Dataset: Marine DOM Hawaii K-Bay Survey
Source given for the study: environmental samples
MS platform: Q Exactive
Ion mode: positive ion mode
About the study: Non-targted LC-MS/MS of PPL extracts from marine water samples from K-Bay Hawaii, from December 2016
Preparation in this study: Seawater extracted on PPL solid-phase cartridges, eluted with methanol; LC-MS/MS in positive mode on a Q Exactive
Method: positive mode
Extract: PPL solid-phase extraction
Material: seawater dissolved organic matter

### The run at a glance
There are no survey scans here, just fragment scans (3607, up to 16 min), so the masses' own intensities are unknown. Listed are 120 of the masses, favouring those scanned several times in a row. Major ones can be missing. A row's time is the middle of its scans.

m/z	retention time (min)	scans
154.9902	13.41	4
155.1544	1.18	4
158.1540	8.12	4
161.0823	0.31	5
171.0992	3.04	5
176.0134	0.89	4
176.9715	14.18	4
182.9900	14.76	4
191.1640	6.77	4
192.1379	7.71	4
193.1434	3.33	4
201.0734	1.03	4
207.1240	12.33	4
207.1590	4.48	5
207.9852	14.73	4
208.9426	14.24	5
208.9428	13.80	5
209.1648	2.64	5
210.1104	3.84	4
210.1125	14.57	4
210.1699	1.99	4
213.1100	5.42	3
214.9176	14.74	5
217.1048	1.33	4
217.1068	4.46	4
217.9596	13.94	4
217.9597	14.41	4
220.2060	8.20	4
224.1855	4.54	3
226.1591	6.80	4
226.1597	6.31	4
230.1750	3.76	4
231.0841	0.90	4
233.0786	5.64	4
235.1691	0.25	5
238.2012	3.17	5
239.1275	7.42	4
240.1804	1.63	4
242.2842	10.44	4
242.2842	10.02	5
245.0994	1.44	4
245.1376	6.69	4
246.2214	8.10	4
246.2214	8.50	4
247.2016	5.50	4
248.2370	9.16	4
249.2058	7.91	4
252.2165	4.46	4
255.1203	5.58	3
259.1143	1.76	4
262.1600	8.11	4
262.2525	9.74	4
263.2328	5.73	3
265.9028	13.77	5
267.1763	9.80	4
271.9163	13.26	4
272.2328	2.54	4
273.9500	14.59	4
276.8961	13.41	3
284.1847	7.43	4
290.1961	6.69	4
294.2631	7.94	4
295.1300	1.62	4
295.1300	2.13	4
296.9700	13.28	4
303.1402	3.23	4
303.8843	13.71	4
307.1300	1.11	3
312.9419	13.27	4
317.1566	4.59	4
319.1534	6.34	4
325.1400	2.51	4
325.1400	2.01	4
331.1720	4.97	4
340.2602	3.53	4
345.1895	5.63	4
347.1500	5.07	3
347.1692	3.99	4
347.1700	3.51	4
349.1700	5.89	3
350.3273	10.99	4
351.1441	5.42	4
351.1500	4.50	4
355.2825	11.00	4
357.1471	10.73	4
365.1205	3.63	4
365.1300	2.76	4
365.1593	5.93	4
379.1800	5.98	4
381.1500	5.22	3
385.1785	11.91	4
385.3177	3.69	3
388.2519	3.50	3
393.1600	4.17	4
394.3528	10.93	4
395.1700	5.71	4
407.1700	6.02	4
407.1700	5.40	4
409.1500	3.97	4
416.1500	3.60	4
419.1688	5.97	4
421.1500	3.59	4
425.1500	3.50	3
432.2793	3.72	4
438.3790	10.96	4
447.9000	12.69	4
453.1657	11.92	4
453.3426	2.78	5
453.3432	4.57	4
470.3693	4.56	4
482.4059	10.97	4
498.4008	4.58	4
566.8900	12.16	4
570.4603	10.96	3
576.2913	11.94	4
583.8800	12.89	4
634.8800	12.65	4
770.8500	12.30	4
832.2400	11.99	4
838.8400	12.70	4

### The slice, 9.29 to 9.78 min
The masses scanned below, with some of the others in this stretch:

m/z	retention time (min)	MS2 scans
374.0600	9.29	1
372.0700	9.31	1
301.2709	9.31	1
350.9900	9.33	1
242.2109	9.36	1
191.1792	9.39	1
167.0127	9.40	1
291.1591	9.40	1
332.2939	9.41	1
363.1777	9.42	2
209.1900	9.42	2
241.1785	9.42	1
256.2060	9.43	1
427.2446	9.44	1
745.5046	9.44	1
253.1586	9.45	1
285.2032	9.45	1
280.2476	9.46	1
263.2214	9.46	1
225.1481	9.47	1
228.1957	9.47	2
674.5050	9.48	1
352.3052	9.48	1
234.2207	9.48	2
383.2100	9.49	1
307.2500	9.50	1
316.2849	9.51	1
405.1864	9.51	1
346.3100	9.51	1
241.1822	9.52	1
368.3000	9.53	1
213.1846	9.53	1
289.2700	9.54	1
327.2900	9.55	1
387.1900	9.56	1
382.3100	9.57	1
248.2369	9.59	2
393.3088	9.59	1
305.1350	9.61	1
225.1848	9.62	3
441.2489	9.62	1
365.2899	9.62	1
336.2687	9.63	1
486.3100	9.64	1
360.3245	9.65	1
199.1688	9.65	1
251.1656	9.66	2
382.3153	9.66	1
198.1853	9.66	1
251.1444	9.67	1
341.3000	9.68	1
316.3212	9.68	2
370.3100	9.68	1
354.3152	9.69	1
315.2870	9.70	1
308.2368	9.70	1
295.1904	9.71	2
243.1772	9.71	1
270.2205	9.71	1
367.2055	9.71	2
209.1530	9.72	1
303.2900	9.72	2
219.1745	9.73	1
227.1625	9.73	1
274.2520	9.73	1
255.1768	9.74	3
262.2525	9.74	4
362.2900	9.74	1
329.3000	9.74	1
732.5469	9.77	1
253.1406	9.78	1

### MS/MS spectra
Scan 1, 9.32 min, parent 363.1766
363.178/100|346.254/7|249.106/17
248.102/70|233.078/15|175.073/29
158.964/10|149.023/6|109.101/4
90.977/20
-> C18H28NaO6+; most likely C18H28O6 as [M+Na]+. No structure assigned.
Annotated peaks: 109.101 C8H13+; 149.023 C8H5O3+; 175.073 C9H12NaO2+; 233.078 C11H14NaO4+; 248.102 C12H17NaO4+•; 363.178 C18H28NaO6+ precursor

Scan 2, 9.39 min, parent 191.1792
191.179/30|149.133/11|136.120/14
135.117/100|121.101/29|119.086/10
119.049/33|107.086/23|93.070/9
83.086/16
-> Ion formula C14H23+; adduct and structure open.
Annotated peaks: 83.086 C6H11+; 93.070 C7H9+ (loss of C7H14); 107.086 C8H11+ (loss of C6H12); 119.086 C9H11+ (loss of C5H12); 121.101 C9H13+ (loss of C5H10); 135.117 C10H15+ (loss of C4H8); 149.133 C11H17+ (loss of C3H6); 191.179 C14H23+ precursor

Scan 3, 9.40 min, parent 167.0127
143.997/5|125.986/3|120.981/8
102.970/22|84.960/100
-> Likely inorganic or metal-containing ion.

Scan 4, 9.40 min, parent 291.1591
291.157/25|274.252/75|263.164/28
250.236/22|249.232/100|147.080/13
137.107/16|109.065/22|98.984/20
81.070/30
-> Best ion formula, uncertain: C17H23O4+. Some main peaks are unassigned, so the spectrum may be mixed.

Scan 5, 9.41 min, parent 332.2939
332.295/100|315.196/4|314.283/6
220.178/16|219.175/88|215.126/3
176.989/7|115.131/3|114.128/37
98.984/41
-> C22H38NO+; most likely C22H37NO as [M+H]+. No structure assigned.
Annotated peaks: 114.128 C7H16N+; 219.175 C15H23O+; 314.283 C22H36N+ (loss of H2O); 332.295 C22H38NO+ precursor

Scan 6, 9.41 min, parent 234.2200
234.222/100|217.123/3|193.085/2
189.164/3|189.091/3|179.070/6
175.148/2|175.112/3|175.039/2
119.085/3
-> Best ion formula, uncertain: C16H28N+.

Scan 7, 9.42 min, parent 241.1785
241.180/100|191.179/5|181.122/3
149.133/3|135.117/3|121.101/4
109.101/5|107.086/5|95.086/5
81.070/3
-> Ion formula C14H25O3+; adduct and structure open.
Annotated peaks: 81.070 C6H9+; 95.086 C7H11+; 107.086 C8H11+; 109.101 C8H13+; 121.101 C9H13+; 135.117 C10H15+; 149.133 C11H17+ (loss of C3H8O3); 181.122 C11H17O2+ (loss of C3H8O); 241.180 C14H25O3+ precursor

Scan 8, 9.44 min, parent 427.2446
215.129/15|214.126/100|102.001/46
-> Best ion formula, uncertain: C22H39N2O2S2+. This scan alone may not settle the call.
Annotated peaks: 102.001 C3H4NOS+; 214.126 C11H20NOS+

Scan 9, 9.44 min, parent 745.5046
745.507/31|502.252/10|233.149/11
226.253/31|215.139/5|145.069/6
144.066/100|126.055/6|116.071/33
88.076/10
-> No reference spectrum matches. No confident formula. Fragments with one fitting formula: 144.066 C6H10NO3+, 116.071 C5H10NO2+, 88.076 C4H10NO+.

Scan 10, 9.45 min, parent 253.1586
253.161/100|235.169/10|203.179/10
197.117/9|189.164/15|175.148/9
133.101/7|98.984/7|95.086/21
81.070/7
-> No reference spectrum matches. No confident formula. Fragments with one fitting formula: 133.101 C10H13+, 95.086 C7H11+, 81.070 C6H9+.

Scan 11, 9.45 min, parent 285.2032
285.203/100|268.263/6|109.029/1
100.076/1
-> Ion formula C14H30NaO4+; adduct and structure open. This ion alone may not settle the call.

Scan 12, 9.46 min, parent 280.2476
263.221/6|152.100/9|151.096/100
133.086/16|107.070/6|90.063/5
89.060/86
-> C14H34NO4+; most likely C14H30O4 as [M+NH4]+. No structure assigned.
Annotated peaks: 107.070 C4H11O3+; 151.096 C6H15O4+; 263.221 C14H31O4+ (loss of NH3)
Ranked candidates for C14H30O4 [M+NH4]+: 2-[2-(2-octoxyethoxy)ethoxy]ethanol, CCCCCCCCOCCOCCOCCO (43%); something else (57%)

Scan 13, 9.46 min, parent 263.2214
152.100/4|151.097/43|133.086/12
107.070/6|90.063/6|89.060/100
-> Comes out with scan 12, and the two masses fit one molecule, C14H30O4, as [M+NH4]+ there and [M+H]+ here. [M+H]+ of C14H30O4, probably 2-[2-(2-octoxyethoxy)ethoxy]ethanol, CCCCCCCCOCCOCCOCCO. Likely class: Organooxygen compounds.
Annotated peaks: 107.070 C4H11O3+ (piece *OCCOCCO); 151.097 C6H15O4+ (piece *OCCOCCOCCO)
Ranked candidates for C14H30O4 [M+H]+: 2-[2-(2-octoxyethoxy)ethoxy]ethanol, CCCCCCCCOCCOCCOCCO (77%); 2-[2-[2-(2-ethylhexoxy)ethoxy]ethoxy]ethanol, CCCCC(CC)COCCOCCOCCO (3%); something else (20%)

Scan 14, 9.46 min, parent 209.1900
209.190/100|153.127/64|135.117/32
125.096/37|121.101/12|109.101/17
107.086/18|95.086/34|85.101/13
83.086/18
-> Ion formula C14H25O+; adduct and structure open.
Annotated peaks: 83.086 C6H11+; 85.101 C6H13+; 95.086 C7H11+; 107.086 C8H11+; 109.101 C8H13+; 121.101 C9H13+ (loss of C5H12O); 125.096 C8H13O+ (loss of C6H12); 135.117 C10H15+ (loss of C4H10O); 153.127 C10H17O+ (loss of C4H8); 209.190 C14H25O+ precursor

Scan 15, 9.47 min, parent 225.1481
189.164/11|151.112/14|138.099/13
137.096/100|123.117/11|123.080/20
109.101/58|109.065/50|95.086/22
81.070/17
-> C13H21O3+; most likely C13H20O3 as [M+H]+. No structure assigned.
Annotated peaks: 81.070 C6H9+; 95.086 C7H11+; 109.065 C7H9O+; 109.101 C8H13+; 123.080 C8H11O+; 123.117 C9H15+; 137.096 C9H13O+ (loss of C4H8O2); 151.112 C10H15O+ (loss of C3H6O2)

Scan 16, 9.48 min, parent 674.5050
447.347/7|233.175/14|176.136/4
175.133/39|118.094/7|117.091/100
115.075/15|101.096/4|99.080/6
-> [M+NH4]+ of C33H68O12, probably PPG (11), CC(O)COC(C)COC(C)COC(C)COC(C)COC(C)COC(C)COC(C)COC(C)COC(C)COC(C)CO. Likely class: Organooxygen compounds.
Annotated peaks: 99.080 C6H11O+; 115.075 C6H11O2+; 117.091 C6H13O2+; 175.133 C9H19O3+; 233.175 C12H25O4+
Ranked candidates for C33H68O12 [M+NH4]+: PPG (11), CC(O)COC(C)COC(C)COC(C)COC(C)COC(C)COC(C)COC(C)COC(C)COC(C)COC(C)CO (71%); something else (29%)

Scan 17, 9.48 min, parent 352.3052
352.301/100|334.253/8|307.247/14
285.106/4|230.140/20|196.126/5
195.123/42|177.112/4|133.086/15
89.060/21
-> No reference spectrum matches. No confident formula. Mass differences fit C2H7N to 307.247. Fragments with one fitting formula: 89.060 C4H9O2+. Possible markers: 89.060 (polyethylene glycol unit).

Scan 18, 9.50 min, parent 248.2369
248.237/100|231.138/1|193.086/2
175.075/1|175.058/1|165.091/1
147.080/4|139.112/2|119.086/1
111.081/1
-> Best ion formula, uncertain: C17H30N+.

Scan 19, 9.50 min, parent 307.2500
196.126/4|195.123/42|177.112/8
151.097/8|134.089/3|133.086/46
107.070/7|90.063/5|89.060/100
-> [M+H]+ of C16H34O5, probably CCCCCCCCOCCOCCOCCOCCO. Likely class: Organooxygen compounds.
Annotated peaks: 89.060 C4H9O2+ (piece *CCOCCO); 107.070 C4H11O3+ (piece *OCCOCCO); 133.086 C6H13O3+ (piece *CCOCCOCCO); 151.097 C6H15O4+ (piece *OCCOCCOCCO); 177.112 C8H17O4+ (piece *CCOCCOCCOCCO); 195.123 C8H19O5+ (piece *OCCOCCOCCOCCO)
Ranked candidates for C16H34O5 [M+H]+: CCCCCCCCOCCOCCOCCOCCO (80%); something else (20%)

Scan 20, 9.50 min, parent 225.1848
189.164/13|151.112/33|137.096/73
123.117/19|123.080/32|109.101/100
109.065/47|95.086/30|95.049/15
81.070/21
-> Ion formula C14H25O2+; adduct and structure open.
Annotated peaks: 81.070 C6H9+; 95.049 C6H7O+; 95.086 C7H11+; 109.065 C7H9O+; 109.101 C8H13+; 123.080 C8H11O+; 123.117 C9H15+; 137.096 C9H13O+ (loss of C5H12O); 151.112 C10H15O+ (loss of C4H10O); 189.164 C14H21+ (loss of 2 H2O)

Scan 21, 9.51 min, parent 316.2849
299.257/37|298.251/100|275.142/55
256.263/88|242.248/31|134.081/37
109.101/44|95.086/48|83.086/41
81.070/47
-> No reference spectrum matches. No confident formula. Mass differences fit C2H4O2 to 256.263. Fragments with one fitting formula: 134.081 C5H12NO3+, 109.101 C8H13+, 95.086 C7H11+, 83.086 C6H11+, 81.070 C6H9+.

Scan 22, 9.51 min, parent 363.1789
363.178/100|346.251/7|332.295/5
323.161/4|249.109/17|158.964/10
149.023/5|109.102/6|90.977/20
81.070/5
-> Ion formula C18H28NaO6+; adduct and structure open. This scan alone may not settle the call.

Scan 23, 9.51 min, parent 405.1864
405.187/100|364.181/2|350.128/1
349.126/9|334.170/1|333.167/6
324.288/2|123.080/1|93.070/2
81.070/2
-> Best ion formula, uncertain: C18H27F6O3+.
Annotated peaks: 81.070 C6H9+; 93.070 C7H9+; 123.080 C8H11O+; 349.126 C14H19F6O3+ (loss of C4H8); 405.187 C18H27F6O3+ precursor
Ranked candidates for C18H26F6O3 [M+H]+: CC1C2CC(CC(OC(=O)OC(C)(C)C)(C(F)(F)F)C(F)(F)F)C(C2)C1C (38%); something else (62%)

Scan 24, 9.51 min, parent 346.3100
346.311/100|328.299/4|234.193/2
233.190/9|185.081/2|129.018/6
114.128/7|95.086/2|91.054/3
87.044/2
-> C23H40NO+; most likely C23H39NO as [M+H]+. No structure assigned.
Annotated peaks: 91.054 C7H7+; 95.086 C7H11+; 114.128 C7H16N+; 233.190 C16H25O+; 328.299 C23H38N+ (loss of H2O); 346.311 C23H40NO+ precursor

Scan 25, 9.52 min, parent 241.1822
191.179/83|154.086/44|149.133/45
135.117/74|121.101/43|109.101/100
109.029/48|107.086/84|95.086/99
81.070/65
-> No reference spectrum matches. No confident formula.

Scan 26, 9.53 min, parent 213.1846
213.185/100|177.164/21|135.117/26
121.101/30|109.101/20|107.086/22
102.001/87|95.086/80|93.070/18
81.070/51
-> C13H25O2+; most likely C13H24O2 as [M+H]+. No structure assigned.
Annotated peaks: 81.070 C6H9+; 93.070 C7H9+; 95.086 C7H11+; 107.086 C8H11+; 109.101 C8H13+; 135.117 C10H15+; 177.164 C13H21+ (loss of 2 H2O); 213.185 C13H25O2+ precursor

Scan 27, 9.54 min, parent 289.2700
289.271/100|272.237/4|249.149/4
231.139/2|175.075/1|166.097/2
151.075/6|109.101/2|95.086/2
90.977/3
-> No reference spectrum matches. No confident formula.

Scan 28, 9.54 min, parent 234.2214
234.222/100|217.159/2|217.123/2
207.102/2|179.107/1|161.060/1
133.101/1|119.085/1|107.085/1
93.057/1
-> C16H28N+; most likely C16H27N as [M+H]+. No structure assigned.

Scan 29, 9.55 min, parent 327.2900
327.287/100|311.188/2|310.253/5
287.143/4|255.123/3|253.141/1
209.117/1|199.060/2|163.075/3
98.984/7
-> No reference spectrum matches. No confident formula.

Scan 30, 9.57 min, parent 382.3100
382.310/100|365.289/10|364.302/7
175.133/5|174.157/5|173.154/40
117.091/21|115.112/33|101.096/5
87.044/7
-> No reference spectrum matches. No confident formula. Mass differences fit H2O to 364.302. Fragments with one fitting formula: 87.044 C4H7O2+.

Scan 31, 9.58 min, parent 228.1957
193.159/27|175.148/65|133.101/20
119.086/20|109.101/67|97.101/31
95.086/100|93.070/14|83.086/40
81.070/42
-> Ion formula C13H26NO2+; adduct and structure open. Likely class: Fatty Acyls.
Annotated peaks: 81.070 C6H9+; 83.086 C6H11+; 93.070 C7H9+; 95.086 C7H11+; 97.101 C7H13+; 109.101 C8H13+; 119.086 C9H11+; 133.101 C10H13+; 175.148 C13H19+ (loss of 2 H2O + NH3); 193.159 C13H21O+ (loss of H2O + NH3)

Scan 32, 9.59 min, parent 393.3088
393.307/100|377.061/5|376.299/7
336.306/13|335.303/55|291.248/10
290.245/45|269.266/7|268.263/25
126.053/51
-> [M+Na]+ of C21H42N2O3; probably Myristamidopropyl betaine, CCCCCCCCCCCCCC(=O)NCCC[N+](C)(C)CC(=O)[O-] or a near isomer.
Annotated peaks: 126.053 C4H9NNaO2+; 268.263 C17H34NO+; 290.245 C17H33NNaO+; 335.303 C19H40N2NaO+ (loss of C2H2O2); 393.307 C21H42N2NaO3+ precursor

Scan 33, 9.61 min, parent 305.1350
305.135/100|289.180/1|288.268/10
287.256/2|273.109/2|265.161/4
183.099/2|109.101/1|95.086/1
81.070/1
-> Best ion formula, uncertain: C15H22NaO5+. The call may need more than this one scan.

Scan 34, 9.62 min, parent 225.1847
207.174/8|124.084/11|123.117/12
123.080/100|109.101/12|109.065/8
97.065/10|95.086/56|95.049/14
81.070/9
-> Ion formula C14H25O2+; adduct and structure open.
Annotated peaks: 81.070 C6H9+; 95.049 C6H7O+; 95.086 C7H11+; 97.065 C6H9O+; 109.065 C7H9O+; 109.101 C8H13+; 123.080 C8H11O+; 123.117 C9H15+; 207.174 C14H23O+ (loss of H2O)

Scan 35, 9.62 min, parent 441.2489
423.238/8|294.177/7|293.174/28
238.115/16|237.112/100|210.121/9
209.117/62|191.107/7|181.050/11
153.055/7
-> Best ion formula, uncertain: C23H37O8+.
Annotated peaks: 153.055 C8H9O3+; 181.050 C9H9O4+; 191.107 C12H15O2+; 209.117 C12H17O3+; 237.112 C13H17O4+; 293.174 C17H25O4+; 423.238 C23H35O7+ (loss of H2O)

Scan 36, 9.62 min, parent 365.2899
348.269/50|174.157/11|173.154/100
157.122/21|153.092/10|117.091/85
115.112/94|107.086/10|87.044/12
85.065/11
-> C19H41O6+; most likely C19H40O6 as [M+H]+. No structure assigned. Likely class: Organooxygen compounds.
Annotated peaks: 85.065 C5H9O+; 87.044 C4H7O2+; 107.086 C8H11+; 115.112 C7H15O+; 117.091 C6H13O2+; 153.092 C9H13O2+; 157.122 C9H17O2+; 173.154 C10H21O2+

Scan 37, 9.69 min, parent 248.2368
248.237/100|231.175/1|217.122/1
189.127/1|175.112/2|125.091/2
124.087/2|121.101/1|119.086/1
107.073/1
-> Best ion formula, uncertain: C17H30N+.
Annotated peaks: 107.073 C7H9N+•; 119.086 C9H11+; 121.101 C9H13+; 248.237 C17H30N+ precursor

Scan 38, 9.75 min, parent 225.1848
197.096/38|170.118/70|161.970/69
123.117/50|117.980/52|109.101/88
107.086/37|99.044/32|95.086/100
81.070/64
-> Ion formula C14H25O2+; adduct and structure open.
Annotated peaks: 81.070 C6H9+; 95.086 C7H11+; 99.044 C5H7O2+; 107.086 C8H11+; 109.101 C8H13+; 123.117 C9H15+

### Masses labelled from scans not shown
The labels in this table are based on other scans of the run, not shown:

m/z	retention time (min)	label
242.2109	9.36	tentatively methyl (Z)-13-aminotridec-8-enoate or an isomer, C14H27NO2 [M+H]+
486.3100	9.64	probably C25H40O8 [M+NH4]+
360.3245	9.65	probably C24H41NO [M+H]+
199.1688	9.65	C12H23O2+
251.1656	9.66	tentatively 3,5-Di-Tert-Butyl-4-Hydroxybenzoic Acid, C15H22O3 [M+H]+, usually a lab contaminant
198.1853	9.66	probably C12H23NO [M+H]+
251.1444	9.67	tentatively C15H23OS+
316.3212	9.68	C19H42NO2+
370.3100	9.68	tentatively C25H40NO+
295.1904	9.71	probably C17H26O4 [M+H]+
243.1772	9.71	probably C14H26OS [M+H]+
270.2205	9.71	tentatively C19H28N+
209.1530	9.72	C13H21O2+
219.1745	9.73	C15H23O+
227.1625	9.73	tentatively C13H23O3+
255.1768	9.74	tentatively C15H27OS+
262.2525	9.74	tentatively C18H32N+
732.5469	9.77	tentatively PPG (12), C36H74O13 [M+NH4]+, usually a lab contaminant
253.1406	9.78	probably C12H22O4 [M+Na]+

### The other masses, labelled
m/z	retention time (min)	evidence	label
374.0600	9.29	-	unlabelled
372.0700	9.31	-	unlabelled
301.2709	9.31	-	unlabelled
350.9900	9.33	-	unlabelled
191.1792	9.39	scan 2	C14H23+
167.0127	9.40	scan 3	probably an inorganic or metal-containing ion
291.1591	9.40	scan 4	tentatively C17H23O4+ (the spectrum may be mixed)
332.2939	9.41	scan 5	probably C22H37NO [M+H]+
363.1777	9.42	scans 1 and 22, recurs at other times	probably C18H28O6 [M+Na]+ (perhaps background, or a peak's tail)
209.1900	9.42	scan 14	C14H25O+
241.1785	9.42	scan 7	C14H25O3+
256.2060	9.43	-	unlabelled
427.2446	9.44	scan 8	tentatively C22H39N2O2S2+
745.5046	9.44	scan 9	unlabelled
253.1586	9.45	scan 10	unlabelled
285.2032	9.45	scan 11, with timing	probably [M+Na]+ of the molecule that gives 263.2214 (likely 2-[2-(2-octoxyethoxy)ethoxy]ethanol), usually a lab contaminant
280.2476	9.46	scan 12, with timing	probably [M+NH4]+ of the molecule that gives 263.2214 (likely 2-[2-(2-octoxyethoxy)ethoxy]ethanol), usually a lab contaminant
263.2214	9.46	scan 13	likely 2-[2-(2-octoxyethoxy)ethoxy]ethanol, C14H30O4 [M+H]+, usually a lab contaminant
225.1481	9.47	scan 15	probably C13H20O3 [M+H]+
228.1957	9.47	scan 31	C13H26NO2+
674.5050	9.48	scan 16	likely PPG (11), C33H68O12 [M+NH4]+, usually a lab contaminant
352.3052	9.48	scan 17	unlabelled
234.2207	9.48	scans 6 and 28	probably C16H27N [M+H]+
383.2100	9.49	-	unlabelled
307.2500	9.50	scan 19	likely CCCCCCCCOCCOCCOCCOCCO, C16H34O5 [M+H]+, usually a lab contaminant
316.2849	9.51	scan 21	unlabelled
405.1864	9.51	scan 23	tentatively C18H27F6O3+
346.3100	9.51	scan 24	probably C23H39NO [M+H]+
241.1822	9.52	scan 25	unlabelled
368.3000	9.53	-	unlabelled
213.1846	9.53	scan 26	probably C13H24O2 [M+H]+
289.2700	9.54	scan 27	unlabelled
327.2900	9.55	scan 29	unlabelled
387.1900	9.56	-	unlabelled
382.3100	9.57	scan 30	unlabelled
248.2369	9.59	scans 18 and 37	tentatively C17H30N+
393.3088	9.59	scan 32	likely Myristamidopropyl betaine or an isomer, C21H42N2O3 [M+Na]+, usually a lab contaminant
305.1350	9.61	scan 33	tentatively C15H22NaO5+
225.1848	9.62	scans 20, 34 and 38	C14H25O2+
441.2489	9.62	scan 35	tentatively C23H37O8+
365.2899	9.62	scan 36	probably C19H40O6 [M+H]+
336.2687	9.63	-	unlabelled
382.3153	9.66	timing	probably [M+NH4]+ of the molecule that gives 365.2899 (C19H40O6)
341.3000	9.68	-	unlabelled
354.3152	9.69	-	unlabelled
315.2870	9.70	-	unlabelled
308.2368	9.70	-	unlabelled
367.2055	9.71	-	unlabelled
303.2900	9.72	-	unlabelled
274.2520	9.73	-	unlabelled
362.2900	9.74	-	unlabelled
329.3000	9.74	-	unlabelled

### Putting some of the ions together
- At 9.46 min, 3 masses probably come from one molecule, likely 2-[2-(2-octoxyethoxy)ethoxy]ethanol (C14H30O4), usually a lab contaminant: 263.2214 [M+H]+, 285.2032 [M+Na]+ and 280.2476 [M+NH4]+.
- At 9.62 min, 2 masses probably come from one molecule, C19H40O6: 365.2899 [M+H]+ and 382.3153 [M+NH4]+.